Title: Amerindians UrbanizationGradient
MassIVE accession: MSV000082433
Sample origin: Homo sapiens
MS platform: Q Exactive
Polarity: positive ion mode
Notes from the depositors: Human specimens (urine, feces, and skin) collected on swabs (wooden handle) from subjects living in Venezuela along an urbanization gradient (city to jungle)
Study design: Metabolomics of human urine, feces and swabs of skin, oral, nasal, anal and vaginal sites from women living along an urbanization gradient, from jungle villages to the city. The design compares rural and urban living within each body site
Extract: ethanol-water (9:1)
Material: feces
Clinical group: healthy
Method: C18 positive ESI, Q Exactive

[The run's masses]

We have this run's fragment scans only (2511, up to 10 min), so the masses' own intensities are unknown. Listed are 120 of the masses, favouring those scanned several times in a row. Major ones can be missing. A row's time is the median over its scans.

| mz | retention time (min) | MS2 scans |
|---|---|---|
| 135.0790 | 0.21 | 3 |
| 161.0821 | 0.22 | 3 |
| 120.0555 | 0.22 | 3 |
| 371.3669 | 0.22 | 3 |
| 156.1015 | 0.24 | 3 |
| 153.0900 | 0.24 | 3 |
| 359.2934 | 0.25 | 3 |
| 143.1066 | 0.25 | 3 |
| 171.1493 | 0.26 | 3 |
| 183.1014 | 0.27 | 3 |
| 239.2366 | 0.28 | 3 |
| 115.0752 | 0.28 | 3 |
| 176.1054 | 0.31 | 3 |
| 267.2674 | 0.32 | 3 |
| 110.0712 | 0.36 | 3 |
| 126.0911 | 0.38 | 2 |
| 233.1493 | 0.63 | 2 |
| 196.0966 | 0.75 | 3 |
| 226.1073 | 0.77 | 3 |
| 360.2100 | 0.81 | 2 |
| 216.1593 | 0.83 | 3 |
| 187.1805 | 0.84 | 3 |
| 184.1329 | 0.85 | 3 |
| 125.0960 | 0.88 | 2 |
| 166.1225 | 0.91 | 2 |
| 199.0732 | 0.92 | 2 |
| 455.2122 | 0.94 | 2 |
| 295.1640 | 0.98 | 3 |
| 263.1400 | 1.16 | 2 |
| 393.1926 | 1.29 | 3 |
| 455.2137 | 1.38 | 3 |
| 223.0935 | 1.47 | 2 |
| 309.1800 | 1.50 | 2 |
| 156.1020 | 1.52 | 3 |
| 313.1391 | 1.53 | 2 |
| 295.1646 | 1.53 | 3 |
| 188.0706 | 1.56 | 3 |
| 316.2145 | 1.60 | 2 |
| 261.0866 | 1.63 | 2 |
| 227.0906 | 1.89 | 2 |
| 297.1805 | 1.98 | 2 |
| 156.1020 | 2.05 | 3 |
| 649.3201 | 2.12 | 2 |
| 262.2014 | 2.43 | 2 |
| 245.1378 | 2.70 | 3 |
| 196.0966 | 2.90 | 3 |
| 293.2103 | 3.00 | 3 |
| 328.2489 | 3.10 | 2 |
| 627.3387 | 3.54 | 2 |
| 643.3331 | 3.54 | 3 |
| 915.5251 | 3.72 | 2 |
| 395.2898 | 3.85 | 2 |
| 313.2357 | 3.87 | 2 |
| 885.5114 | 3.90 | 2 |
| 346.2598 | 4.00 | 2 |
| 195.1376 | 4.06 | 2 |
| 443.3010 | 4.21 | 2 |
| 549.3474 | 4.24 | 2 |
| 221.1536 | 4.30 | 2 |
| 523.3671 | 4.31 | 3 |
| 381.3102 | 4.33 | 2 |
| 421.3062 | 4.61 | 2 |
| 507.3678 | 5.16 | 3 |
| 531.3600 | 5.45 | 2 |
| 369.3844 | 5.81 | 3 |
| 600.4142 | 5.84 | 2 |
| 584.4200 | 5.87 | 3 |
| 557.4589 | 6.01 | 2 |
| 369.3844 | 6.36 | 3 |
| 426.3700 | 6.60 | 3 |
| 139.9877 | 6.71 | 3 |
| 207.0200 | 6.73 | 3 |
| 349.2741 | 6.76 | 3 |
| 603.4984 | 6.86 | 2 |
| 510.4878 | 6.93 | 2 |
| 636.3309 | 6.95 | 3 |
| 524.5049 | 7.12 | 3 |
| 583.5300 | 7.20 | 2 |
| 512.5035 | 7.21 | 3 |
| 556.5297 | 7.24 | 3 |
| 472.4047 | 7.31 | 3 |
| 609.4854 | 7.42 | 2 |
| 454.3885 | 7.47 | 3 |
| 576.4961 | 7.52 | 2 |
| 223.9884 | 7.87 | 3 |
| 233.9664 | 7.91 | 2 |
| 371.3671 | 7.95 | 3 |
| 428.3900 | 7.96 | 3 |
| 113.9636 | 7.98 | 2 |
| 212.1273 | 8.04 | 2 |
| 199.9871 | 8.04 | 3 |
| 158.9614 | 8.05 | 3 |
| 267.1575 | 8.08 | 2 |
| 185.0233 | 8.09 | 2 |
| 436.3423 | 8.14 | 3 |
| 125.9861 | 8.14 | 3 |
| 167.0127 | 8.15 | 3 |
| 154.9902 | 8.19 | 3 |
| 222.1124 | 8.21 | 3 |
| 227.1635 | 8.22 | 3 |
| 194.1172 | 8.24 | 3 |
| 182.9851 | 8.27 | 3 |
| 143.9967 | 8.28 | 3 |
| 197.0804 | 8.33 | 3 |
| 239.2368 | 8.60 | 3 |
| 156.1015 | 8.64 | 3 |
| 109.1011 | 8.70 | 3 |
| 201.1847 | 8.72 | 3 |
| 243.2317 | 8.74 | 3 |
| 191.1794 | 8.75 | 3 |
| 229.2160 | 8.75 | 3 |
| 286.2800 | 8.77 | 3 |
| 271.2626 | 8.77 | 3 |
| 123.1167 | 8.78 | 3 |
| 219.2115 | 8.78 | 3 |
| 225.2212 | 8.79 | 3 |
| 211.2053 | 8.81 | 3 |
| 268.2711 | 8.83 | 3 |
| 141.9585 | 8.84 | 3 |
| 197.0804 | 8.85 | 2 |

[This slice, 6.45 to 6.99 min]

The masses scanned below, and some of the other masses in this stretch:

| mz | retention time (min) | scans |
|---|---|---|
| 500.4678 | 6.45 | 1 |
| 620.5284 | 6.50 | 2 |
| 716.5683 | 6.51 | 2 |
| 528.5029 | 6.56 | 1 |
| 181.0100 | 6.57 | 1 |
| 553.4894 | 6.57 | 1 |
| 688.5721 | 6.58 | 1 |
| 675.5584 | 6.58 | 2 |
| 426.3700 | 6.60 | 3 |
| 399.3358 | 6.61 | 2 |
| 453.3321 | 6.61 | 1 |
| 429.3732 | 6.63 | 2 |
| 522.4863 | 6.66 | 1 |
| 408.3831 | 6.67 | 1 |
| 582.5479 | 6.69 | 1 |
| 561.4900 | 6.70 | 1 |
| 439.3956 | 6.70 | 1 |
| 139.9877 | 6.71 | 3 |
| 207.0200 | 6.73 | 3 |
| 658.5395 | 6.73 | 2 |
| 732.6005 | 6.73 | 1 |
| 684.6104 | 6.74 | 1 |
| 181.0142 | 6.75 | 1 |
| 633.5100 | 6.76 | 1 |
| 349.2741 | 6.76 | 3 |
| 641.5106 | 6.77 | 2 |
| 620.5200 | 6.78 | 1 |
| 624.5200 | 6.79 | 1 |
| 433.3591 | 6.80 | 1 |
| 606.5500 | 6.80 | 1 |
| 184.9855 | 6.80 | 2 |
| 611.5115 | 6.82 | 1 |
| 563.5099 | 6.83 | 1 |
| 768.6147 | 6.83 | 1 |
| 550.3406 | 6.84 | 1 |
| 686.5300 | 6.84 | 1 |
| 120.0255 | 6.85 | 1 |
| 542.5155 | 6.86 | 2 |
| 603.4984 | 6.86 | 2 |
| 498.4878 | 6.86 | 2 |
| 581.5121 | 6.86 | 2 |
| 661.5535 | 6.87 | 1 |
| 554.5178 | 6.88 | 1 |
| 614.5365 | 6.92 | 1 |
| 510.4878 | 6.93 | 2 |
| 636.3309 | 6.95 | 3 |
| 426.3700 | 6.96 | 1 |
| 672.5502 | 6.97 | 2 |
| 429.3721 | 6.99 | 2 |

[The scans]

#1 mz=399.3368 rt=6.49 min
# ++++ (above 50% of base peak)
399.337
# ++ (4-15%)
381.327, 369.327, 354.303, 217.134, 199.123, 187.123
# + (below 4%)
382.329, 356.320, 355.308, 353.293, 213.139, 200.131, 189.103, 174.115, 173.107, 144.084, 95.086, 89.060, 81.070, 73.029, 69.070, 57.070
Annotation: Ion formula probably C26H43N2O+.
Peaks: 399.337 = precursor; 381.327 = C26H41N2+ loss of H2O; 369.327 = C25H41N2+ loss of CH2O; 354.303 = C24H38N2+•; 353.293 = C24H37N2+ loss of C2H6O; 217.134 = C13H17N2O+; 213.139 = C14H17N2+; 200.131 = C13H16N2+•; 199.123 = C13H15N2+; 189.103 = C11H13N2O+; 187.123 = C12H15N2+; 173.107 = C11H13N2+; 95.086 = C7H11+; 81.070 = C6H9+; 69.070 = C5H9+; 57.070 = C4H9+

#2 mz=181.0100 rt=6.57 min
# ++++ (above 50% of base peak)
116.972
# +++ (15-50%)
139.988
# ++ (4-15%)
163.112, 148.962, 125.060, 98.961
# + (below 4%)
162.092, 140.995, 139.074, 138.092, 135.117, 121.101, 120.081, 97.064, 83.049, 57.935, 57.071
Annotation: Reads as inorganic or metal-containing ion. A better scan would help confirm this.

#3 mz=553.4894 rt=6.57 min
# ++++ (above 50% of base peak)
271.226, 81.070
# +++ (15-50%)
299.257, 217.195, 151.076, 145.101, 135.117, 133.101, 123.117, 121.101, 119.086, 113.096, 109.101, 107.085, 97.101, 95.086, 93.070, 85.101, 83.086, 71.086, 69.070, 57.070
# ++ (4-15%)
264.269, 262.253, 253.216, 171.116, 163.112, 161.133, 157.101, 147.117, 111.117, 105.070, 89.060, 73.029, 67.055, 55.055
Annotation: Low-mass fragments fit 161.133 C12H17+, 157.101 C12H13+, 147.117 C11H15+, 145.101 C11H13+, 133.101 C10H13+, 123.117 C9H15+, 119.086 C9H11+, 111.117 C8H15+, 109.101 C8H13+, 107.085 C8H11+, 105.070 C8H9+, 97.101 C7H13+, 95.086 C7H11+, 93.070 C7H9+, 89.060 C4H9O2+, 85.101 C6H13+, 83.086 C6H11+, 81.070 C6H9+, 73.029 C3H5O2+, 71.086 C5H11+, 69.070 C5H9+, 67.055 C5H7+, 57.070 C4H9+, 55.055 C4H7+.

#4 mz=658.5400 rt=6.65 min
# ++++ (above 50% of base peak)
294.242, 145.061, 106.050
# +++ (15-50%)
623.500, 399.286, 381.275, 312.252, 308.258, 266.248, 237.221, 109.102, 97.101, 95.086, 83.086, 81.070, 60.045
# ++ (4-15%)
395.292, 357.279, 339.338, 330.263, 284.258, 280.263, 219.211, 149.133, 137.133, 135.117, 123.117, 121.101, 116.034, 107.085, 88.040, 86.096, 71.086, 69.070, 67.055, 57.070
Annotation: Tentatively CCCCCCCCCCCCCCCCCCC(=O)OC(CCCCC)CCCCCC(=O)NCC(=O)NC(CO)C(=O)O or a related isomer (C36H68N2O7, [M+NH4]+). Likely class: Carboxylic acids and derivatives.
Peaks: 623.500 = C36H67N2O6+ loss of H2O + NH3; 399.286 = C21H39N2O5+; 357.279 = C24H37O2+; 339.338 = C21H43N2O+; 330.263 = C18H36NO4+; 312.252 = C18H34NO3+; 308.258 = C19H34NO2+; 294.242 = C18H32NO2+; 284.258 = C17H34NO2+; 280.263 = C18H34NO+; 266.248 = C17H32NO+; 237.221 = C16H29O+; 219.211 = C16H27+; 149.133 = C11H17+; 145.061 = C5H9N2O3+; 137.133 = C10H17+; 123.117 = C9H15+; 116.034 = C4H6NO3+; 109.102 = C8H13+; 107.085 = C8H11+; 106.050 = C3H8NO3+; 97.101 = C7H13+; 95.086 = C7H11+; 88.040 = C3H6NO2+; 86.096 = C5H12N+; 83.086 = C6H11+; 81.070 = C6H9+; 71.086 = C5H11+; 69.070 = C5H9+; 67.055 = C5H7+; 60.045 = C2H6NO+; 57.070 = C4H9+

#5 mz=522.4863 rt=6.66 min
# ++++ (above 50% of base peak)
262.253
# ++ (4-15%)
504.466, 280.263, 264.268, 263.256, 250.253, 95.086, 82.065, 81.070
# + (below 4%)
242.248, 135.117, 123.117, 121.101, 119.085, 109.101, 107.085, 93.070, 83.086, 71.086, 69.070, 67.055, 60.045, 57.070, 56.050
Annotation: Ion formula C33H64NO3+; adduct and structure open. Likely class: Fatty Acyls.
Peaks: 280.263 = C18H34NO+; 264.268 = C18H34N+; 262.253 = C18H32N+; 250.253 = C17H32N+; 95.086 = C7H11+; 82.065 = C5H8N+; 81.070 = C6H9+

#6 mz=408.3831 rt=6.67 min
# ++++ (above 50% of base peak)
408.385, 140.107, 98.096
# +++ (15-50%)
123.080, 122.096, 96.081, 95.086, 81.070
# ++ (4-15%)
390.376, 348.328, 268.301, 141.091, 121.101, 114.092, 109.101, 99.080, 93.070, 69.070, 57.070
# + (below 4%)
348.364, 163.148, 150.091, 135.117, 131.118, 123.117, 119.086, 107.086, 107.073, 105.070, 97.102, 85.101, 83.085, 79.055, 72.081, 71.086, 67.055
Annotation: The ion is best explained as C26H50NO2+.
Peaks: 408.385 = precursor; 390.376 = C26H48NO+ loss of H2O; 348.328 = C23H42NO+ loss of C3H8O; 268.301 = C18H38N+; 141.091 = C8H13O2+; 140.107 = C8H14NO+; 123.080 = C8H11O+; 122.096 = C8H12N+; 114.092 = C6H12NO+; 109.101 = C8H13+; 99.080 = C6H11O+; 98.096 = C6H12N+; 96.081 = C6H10N+; 95.086 = C7H11+; 93.070 = C7H9+; 81.070 = C6H9+; 69.070 = C5H9+; 57.070 = C4H9+

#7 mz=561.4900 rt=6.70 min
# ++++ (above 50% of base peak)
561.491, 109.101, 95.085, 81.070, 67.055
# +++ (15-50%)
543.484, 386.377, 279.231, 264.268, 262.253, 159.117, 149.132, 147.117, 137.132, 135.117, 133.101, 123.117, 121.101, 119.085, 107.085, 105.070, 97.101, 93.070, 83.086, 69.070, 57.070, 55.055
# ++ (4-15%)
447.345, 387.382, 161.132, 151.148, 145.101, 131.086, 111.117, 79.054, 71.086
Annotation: Ion formula C36H65O4+; adduct and structure open.
Peaks: 561.491 = precursor; 447.345 = C28H47O4+; 387.382 = C24H51O3+; 279.231 = C18H31O2+; 161.132 = C12H17+; 159.117 = C12H15+; 151.148 = C11H19+; 149.132 = C11H17+; 147.117 = C11H15+; 145.101 = C11H13+; 137.132 = C10H17+; 133.101 = C10H13+; 131.086 = C10H11+; 123.117 = C9H15+; 119.085 = C9H11+; 111.117 = C8H15+; 109.101 = C8H13+; 107.085 = C8H11+; 105.070 = C8H9+; 97.101 = C7H13+; 95.085 = C7H11+; 93.070 = C7H9+; 83.086 = C6H11+; 81.070 = C6H9+; 79.054 = C6H7+; 71.086 = C5H11+; 69.070 = C5H9+; 67.055 = C5H7+; 57.070 = C4H9+; 55.055 = C4H7+

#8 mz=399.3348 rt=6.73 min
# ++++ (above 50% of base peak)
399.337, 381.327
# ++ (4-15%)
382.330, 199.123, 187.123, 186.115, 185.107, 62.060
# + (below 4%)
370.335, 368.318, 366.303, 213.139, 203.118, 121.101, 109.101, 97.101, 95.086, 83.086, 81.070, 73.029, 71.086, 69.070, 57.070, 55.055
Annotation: Ion formula probably C26H43N2O+.
Peaks: 399.337 = precursor; 381.327 = C26H41N2+ loss of H2O; 199.123 = C13H15N2+; 187.123 = C12H15N2+; 186.115 = C12H14N2+•; 185.107 = C12H13N2+; 62.060 = C2H8NO+

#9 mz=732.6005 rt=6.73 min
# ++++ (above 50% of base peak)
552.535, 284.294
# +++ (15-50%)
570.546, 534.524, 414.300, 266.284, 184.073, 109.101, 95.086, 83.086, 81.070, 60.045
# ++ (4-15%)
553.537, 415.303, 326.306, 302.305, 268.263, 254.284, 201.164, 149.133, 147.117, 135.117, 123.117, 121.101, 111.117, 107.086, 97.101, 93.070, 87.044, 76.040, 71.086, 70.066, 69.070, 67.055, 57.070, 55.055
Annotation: [M+H]+ of HexCer 35:0;O3, C41H81NO9.
Peaks: 570.546 = C35H72NO4+; 552.535 = C35H70NO3+; 534.524 = C35H68NO2+; 326.306 = C20H40NO2+; 302.305 = C18H40NO2+; 284.294 = C18H38NO+; 268.263 = C17H34NO+; 266.284 = C18H36N+; 254.284 = C17H36N+; 201.164 = C15H21+; 149.133 = C11H17+; 147.117 = C11H15+; 123.117 = C9H15+; 111.117 = C8H15+; 109.101 = C8H13+; 107.086 = C8H11+; 97.101 = C7H13+; 95.086 = C7H11+; 93.070 = C7H9+; 87.044 = C4H7O2+; 83.086 = C6H11+; 81.070 = C6H9+; 76.040 = C2H6NO2+; 71.086 = C5H11+; 70.066 = C4H8N+; 69.070 = C5H9+; 67.055 = C5H7+; 60.045 = C2H6NO+; 57.070 = C4H9+; 55.055 = C4H7+

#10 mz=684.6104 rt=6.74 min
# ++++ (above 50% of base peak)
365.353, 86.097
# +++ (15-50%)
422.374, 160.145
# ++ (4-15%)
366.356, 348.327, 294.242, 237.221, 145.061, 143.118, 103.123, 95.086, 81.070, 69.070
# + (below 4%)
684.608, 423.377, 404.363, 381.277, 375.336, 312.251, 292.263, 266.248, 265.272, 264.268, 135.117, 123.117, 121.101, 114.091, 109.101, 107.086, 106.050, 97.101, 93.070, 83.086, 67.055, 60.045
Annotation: Low-mass fragments fit 160.145 C7H18N3O+, 103.123 C5H15N2+, 86.097 C5H12N+.

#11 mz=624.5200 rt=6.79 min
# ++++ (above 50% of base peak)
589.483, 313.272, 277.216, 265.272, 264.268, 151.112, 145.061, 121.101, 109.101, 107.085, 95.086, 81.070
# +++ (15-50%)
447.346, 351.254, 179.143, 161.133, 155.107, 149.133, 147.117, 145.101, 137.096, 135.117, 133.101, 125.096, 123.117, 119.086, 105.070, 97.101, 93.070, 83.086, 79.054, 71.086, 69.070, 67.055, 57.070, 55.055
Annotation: Ion formula C37H70NO6+; adduct and structure open. Likely class: Glycerolipids.
Peaks: 589.483 = C37H65O5+ loss of H2O + NH3; 351.254 = C21H35O4+; 313.272 = C19H37O3+; 277.216 = C18H29O2+; 264.268 = C18H34N+; 179.143 = C12H19O+; 161.133 = C12H17+; 155.107 = C9H15O2+; 151.112 = C10H15O+; 149.133 = C11H17+; 147.117 = C11H15+; 145.101 = C11H13+; 137.096 = C9H13O+; 133.101 = C10H13+; 125.096 = C8H13O+; 123.117 = C9H15+; 119.086 = C9H11+; 109.101 = C8H13+; 107.085 = C8H11+; 105.070 = C8H9+; 97.101 = C7H13+; 95.086 = C7H11+; 93.070 = C7H9+; 83.086 = C6H11+; 81.070 = C6H9+; 79.054 = C6H7+; 71.086 = C5H11+; 69.070 = C5H9+; 67.055 = C5H7+; 57.070 = C4H9+; 55.055 = C4H7+

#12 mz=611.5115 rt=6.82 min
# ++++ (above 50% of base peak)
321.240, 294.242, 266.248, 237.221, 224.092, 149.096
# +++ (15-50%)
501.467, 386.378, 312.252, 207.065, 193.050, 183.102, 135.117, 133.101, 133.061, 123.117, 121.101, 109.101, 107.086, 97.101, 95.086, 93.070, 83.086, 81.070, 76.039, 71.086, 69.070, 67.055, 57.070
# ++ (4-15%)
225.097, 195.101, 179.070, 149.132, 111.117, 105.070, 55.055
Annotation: Low-mass fragments fit 149.132 C11H17+, 133.101 C10H13+, 123.117 C9H15+, 111.117 C8H15+, 109.101 C8H13+, 107.086 C8H11+, 105.070 C8H9+, 97.101 C7H13+, 95.086 C7H11+, 93.070 C7H9+, 83.086 C6H11+, 81.070 C6H9+, 76.039 C2H6NO2+, 71.086 C5H11+, 69.070 C5H9+, 67.055 C5H7+, 57.070 C4H9+, 55.055 C4H7+.

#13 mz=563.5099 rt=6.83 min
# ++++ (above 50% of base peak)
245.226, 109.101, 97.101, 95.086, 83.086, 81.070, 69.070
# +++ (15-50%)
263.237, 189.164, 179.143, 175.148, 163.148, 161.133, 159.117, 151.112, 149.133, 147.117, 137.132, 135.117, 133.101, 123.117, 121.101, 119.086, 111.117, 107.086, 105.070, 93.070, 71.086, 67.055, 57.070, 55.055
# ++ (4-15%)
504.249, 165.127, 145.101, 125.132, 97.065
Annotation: Low-mass fragments fit 163.148 C12H19+, 161.133 C12H17+, 159.117 C12H15+, 149.133 C11H17+, 147.117 C11H15+, 145.101 C11H13+, 137.132 C10H17+, 133.101 C10H13+, 125.132 C9H17+, 123.117 C9H15+, 119.086 C9H11+, 111.117 C8H15+, 109.101 C8H13+, 107.086 C8H11+, 105.070 C8H9+, 97.101 C7H13+, 95.086 C7H11+, 93.070 C7H9+, 83.086 C6H11+, 81.070 C6H9+, 71.086 C5H11+, 69.070 C5H9+, 67.055 C5H7+, 57.070 C4H9+, 55.055 C4H7+. Formula candidates: C35H67N2O3+, score 0.16.

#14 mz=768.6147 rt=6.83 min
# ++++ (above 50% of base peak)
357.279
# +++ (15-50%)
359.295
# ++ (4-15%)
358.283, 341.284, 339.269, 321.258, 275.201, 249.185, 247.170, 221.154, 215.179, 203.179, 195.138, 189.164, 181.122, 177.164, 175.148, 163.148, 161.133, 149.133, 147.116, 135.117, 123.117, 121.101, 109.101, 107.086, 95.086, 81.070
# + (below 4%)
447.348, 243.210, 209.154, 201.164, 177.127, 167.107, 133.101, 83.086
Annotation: Tentatively CC(CCC(=O)O)C1CCC2C3CCC4CC(OC(=O)CCC(C)C5CCC6C7C(O)CC8CC(O)CCC8(C)C7CCC56C)CCC4(C)C3CCC12C or a related isomer (C48H78O6, [M+NH4]+). Likely class: Steroids and steroid derivatives.
Ranked candidates for C48H78O6 [M+NH4]+: 0.06 CC(CCC(=O)O)C1CCC2C3CCC4CC(OC(=O)CCC(C)C5CCC6C7C(O)CC8CC(O)CCC8(C)C7CCC56C)CCC4(C)C3CCC12C; 0.05 CC(CCC(=O)O)C1CCC2C3CCC4CC(OC(=O)CCC(C)C5CCC6C7CC(O)C8CC(O)CCC8(C)C7CCC56C)CCC4(C)C3CCC12C; 0.04 CC(CCC(=O)OC1CCC2(C)C(C1)CC(O)C1C2CCC2(C)C(C(C)CCC(=O)O)CCC12)C1CCC2C3C(O)CC4CCCCC4(C)C3CCC12C; 0.85 something else
Peaks: 359.295 = C24H39O2+; 357.279 = C24H37O2+; 341.284 = C24H37O+; 339.269 = C24H35O+; 321.258 = C24H33+; 275.201 = C18H27O2+; 249.185 = C16H25O2+; 247.170 = C16H23O2+; 221.154 = C14H21O2+; 215.179 = C16H23+; 203.179 = C15H23+; 195.138 = C12H19O2+; 189.164 = C14H21+; 181.122 = C11H17O2+; 177.164 = C13H21+; 175.148 = C13H19+; 163.148 = C12H19+; 161.133 = C12H17+; 149.133 = C11H17+; 147.116 = C11H15+; 123.117 = C9H15+; 109.101 = C8H13+; 107.086 = C8H11+; 95.086 = C7H11+; 81.070 = C6H9+

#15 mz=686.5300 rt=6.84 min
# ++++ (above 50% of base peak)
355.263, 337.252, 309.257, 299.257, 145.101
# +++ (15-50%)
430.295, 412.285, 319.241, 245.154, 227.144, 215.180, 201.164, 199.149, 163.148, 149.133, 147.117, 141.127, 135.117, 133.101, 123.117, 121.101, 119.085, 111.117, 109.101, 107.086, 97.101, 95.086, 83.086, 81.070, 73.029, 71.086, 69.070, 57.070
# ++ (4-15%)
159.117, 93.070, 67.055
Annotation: Likely formula C42H71NO6 ([M+H]+, ion C42H72NO6+). Likely class: Steroids and steroid derivatives.
Ranked candidates for C42H71NO6 [M+H]+: 0.17 CCCCCCCCCCCCCCCC(=O)OC1CCC2(C)C(CCC3C2CC(=O)C2(C)C(C(C)CCC(=O)NCC(=O)O)CCC32)C1 (in silico); 0.83 something else
Peaks: 430.295 = C26H40NO4+; 412.285 = C26H38NO3+; 355.263 = C24H35O2+; 337.252 = C24H33O+; 319.241 = C24H31+; 309.257 = C23H33+; 299.257 = C18H35O3+; 245.154 = C16H21O2+; 227.144 = C16H19O+; 215.180 = C16H23+; 201.164 = C15H21+; 199.149 = C15H19+; 163.148 = C12H19+; 159.117 = C12H15+; 149.133 = C11H17+; 147.117 = C11H15+; 145.101 = C11H13+; 141.127 = C9H17O+; 133.101 = C10H13+; 123.117 = C9H15+; 119.085 = C9H11+; 111.117 = C8H15+; 109.101 = C8H13+; 107.086 = C8H11+; 97.101 = C7H13+; 95.086 = C7H11+; 93.070 = C7H9+; 83.086 = C6H11+; 81.070 = C6H9+; 73.029 = C3H5O2+; 71.086 = C5H11+; 69.070 = C5H9+; 67.055 = C5H7+; 57.070 = C4H9+

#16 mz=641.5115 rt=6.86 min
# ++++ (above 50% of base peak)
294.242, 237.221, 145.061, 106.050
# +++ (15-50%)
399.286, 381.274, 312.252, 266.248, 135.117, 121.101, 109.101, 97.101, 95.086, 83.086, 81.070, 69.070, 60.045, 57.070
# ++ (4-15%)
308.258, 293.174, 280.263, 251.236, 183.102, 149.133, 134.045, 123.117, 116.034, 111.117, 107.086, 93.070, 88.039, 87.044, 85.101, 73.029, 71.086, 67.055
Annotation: This mass peaks at the same time as that of scan 4, and together they fit one molecule, C36H68N2O7, as [M+NH4]+ there and [M+H]+ here. So this ion is probably C36H69N2O7+.
Ranked candidates for C36H68N2O7 [M+H]+: 0.10 CC(C)CCCCCCCCCCCC(=O)OC(CCCCCCCCCCC(C)C)CC(=O)NCC(=O)NC(CO)C(=O)O; 0.08 Topostin D (D640), CCCCCCCCCCCCCC(CC(=O)NCC(=O)NC(CO)C(=O)O)OC(=O)CCCCCCCCCCCC(C)C; 0.82 something else
Peaks: 399.286 = C21H39N2O5+; 381.274 = C21H37N2O4+; 312.252 = C18H34NO3+; 308.258 = C19H34NO2+; 294.242 = C18H32NO2+; 293.174 = C17H25O4+; 280.263 = C18H34NO+; 266.248 = C17H32NO+; 251.236 = C17H31O+; 237.221 = C16H29O+; 183.102 = C10H15O3+; 149.133 = C11H17+; 145.061 = C5H9N2O3+; 134.045 = C4H8NO4+; 123.117 = C9H15+; 116.034 = C4H6NO3+; 111.117 = C8H15+; 109.101 = C8H13+; 107.086 = C8H11+; 106.050 = C3H8NO3+; 97.101 = C7H13+; 95.086 = C7H11+; 93.070 = C7H9+; 88.039 = C3H6NO2+; 87.044 = C4H7O2+; 85.101 = C6H13+; 83.086 = C6H11+; 81.070 = C6H9+; 73.029 = C3H5O2+; 71.086 = C5H11+; 69.070 = C5H9+; 67.055 = C5H7+; 60.045 = C2H6NO+; 57.070 = C4H9+

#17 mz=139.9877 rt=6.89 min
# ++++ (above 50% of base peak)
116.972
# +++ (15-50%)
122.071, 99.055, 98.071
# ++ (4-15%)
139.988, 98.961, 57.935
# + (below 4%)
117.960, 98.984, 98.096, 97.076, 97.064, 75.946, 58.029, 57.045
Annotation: Reads as inorganic or metal-containing ion. A better scan would help confirm this.

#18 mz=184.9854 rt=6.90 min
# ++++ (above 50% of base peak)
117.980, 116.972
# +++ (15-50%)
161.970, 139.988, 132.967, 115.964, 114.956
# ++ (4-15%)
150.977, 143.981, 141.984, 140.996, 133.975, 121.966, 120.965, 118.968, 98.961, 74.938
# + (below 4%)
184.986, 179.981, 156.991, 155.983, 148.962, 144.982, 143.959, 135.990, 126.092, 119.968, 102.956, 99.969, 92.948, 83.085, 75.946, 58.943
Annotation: Reads as inorganic or metal-containing ion.

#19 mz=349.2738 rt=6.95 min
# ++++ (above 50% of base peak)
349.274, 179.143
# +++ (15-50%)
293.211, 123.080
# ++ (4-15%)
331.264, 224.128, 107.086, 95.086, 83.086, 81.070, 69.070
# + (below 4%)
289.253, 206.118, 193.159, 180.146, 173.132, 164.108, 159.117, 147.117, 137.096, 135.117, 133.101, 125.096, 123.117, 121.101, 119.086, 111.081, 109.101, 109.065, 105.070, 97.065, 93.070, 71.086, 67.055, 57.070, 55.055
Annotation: Ion formula C22H37O3+; adduct and structure open.
Peaks: 349.274 = precursor; 331.264 = C22H35O2+ loss of H2O; 293.211 = C18H29O3+ loss of C4H8; 179.143 = C12H19O+; 133.101 = C10H13+; 123.080 = C8H11O+; 119.086 = C9H11+; 109.101 = C8H13+; 109.065 = C7H9O+; 107.086 = C8H11+; 95.086 = C7H11+; 93.070 = C7H9+; 83.086 = C6H11+; 81.070 = C6H9+; 71.086 = C5H11+; 69.070 = C5H9+; 67.055 = C5H7+

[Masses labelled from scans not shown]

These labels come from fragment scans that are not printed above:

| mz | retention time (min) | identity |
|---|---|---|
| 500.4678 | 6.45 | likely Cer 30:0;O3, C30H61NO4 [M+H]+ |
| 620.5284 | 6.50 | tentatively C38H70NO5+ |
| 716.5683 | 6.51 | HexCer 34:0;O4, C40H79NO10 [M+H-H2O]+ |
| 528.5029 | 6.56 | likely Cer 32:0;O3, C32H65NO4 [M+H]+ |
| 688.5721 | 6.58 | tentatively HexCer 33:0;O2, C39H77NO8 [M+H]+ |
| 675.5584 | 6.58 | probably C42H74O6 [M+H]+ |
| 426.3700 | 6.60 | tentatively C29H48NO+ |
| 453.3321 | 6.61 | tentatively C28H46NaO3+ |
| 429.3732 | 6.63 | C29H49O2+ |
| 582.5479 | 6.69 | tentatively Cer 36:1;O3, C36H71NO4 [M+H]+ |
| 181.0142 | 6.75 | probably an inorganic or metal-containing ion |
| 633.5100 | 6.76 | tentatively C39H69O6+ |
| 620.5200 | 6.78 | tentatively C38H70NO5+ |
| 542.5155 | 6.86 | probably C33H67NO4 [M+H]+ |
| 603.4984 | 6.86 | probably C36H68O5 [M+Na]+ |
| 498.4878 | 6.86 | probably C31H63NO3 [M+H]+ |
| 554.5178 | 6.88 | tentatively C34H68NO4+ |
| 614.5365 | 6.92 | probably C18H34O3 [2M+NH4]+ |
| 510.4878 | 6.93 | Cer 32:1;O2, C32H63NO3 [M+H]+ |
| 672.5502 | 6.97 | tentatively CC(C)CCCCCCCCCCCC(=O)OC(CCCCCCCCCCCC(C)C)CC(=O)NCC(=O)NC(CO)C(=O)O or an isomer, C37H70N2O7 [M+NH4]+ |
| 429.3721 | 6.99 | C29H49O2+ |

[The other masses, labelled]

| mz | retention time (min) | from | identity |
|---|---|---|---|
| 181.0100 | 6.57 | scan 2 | probably an inorganic or metal-containing ion |
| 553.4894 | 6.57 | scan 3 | not assigned |
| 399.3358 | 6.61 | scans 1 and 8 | tentatively C26H43N2O+ |
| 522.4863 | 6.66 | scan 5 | C33H64NO3+ |
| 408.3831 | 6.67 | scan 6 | C26H50NO2+ |
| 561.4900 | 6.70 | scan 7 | C36H65O4+ |
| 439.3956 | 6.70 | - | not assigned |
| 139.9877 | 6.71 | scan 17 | probably an inorganic or metal-containing ion |
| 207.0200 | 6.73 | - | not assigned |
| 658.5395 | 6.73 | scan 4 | tentatively CCCCCCCCCCCCCCCCCCC(=O)OC(CCCCC)CCCCCC(=O)NCC(=O)NC(CO)C(=O)O or an isomer, C36H68N2O7 [M+NH4]+ |
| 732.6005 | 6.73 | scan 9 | HexCer 35:0;O3, C41H81NO9 [M+H]+ |
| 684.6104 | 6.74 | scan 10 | not assigned |
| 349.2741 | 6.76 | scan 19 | C22H37O3+ |
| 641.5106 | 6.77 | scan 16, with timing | probably [M+H]+ of the molecule that gives 658.5395 (C36H68N2O7) |
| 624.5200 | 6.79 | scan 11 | C37H70NO6+ |
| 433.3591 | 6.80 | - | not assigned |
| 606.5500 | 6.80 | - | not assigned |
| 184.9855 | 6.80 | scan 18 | probably an inorganic or metal-containing ion |
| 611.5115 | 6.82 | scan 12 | not assigned |
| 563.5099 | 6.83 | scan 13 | not assigned |
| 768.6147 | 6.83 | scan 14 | tentatively CC(CCC(=O)O)C1CCC2C3CCC4CC(OC(=O)CCC(C)C5CCC6C7C(O)CC8CC(O)CCC8(C)C7CCC56C)CCC4(C)C3CCC12C or an isomer, C48H78O6 [M+NH4]+ |
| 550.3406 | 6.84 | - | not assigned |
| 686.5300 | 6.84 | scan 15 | probably C42H71NO6 [M+H]+ |
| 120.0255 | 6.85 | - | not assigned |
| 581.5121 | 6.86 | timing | probably [M+H]+ of the molecule that gives 603.4984 (C36H68O5) |
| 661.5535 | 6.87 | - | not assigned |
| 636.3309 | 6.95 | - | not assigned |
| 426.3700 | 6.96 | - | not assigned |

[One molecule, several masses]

- At 6.73 min, 2 masses probably come from one molecule, tentatively CCCCCCCCCCCCCCCCCCC(=O)OC(CCCCC)CCCCCC(=O)NCC(=O)NC(CO)C(=O)O or an isomer (C36H68N2O7): 658.5395 [M+NH4]+ and 641.5106 [M+H]+.
- At 6.86 min, 2 masses probably come from one molecule, C36H68O5: 603.4984 [M+Na]+ and 581.5121 [M+H]+.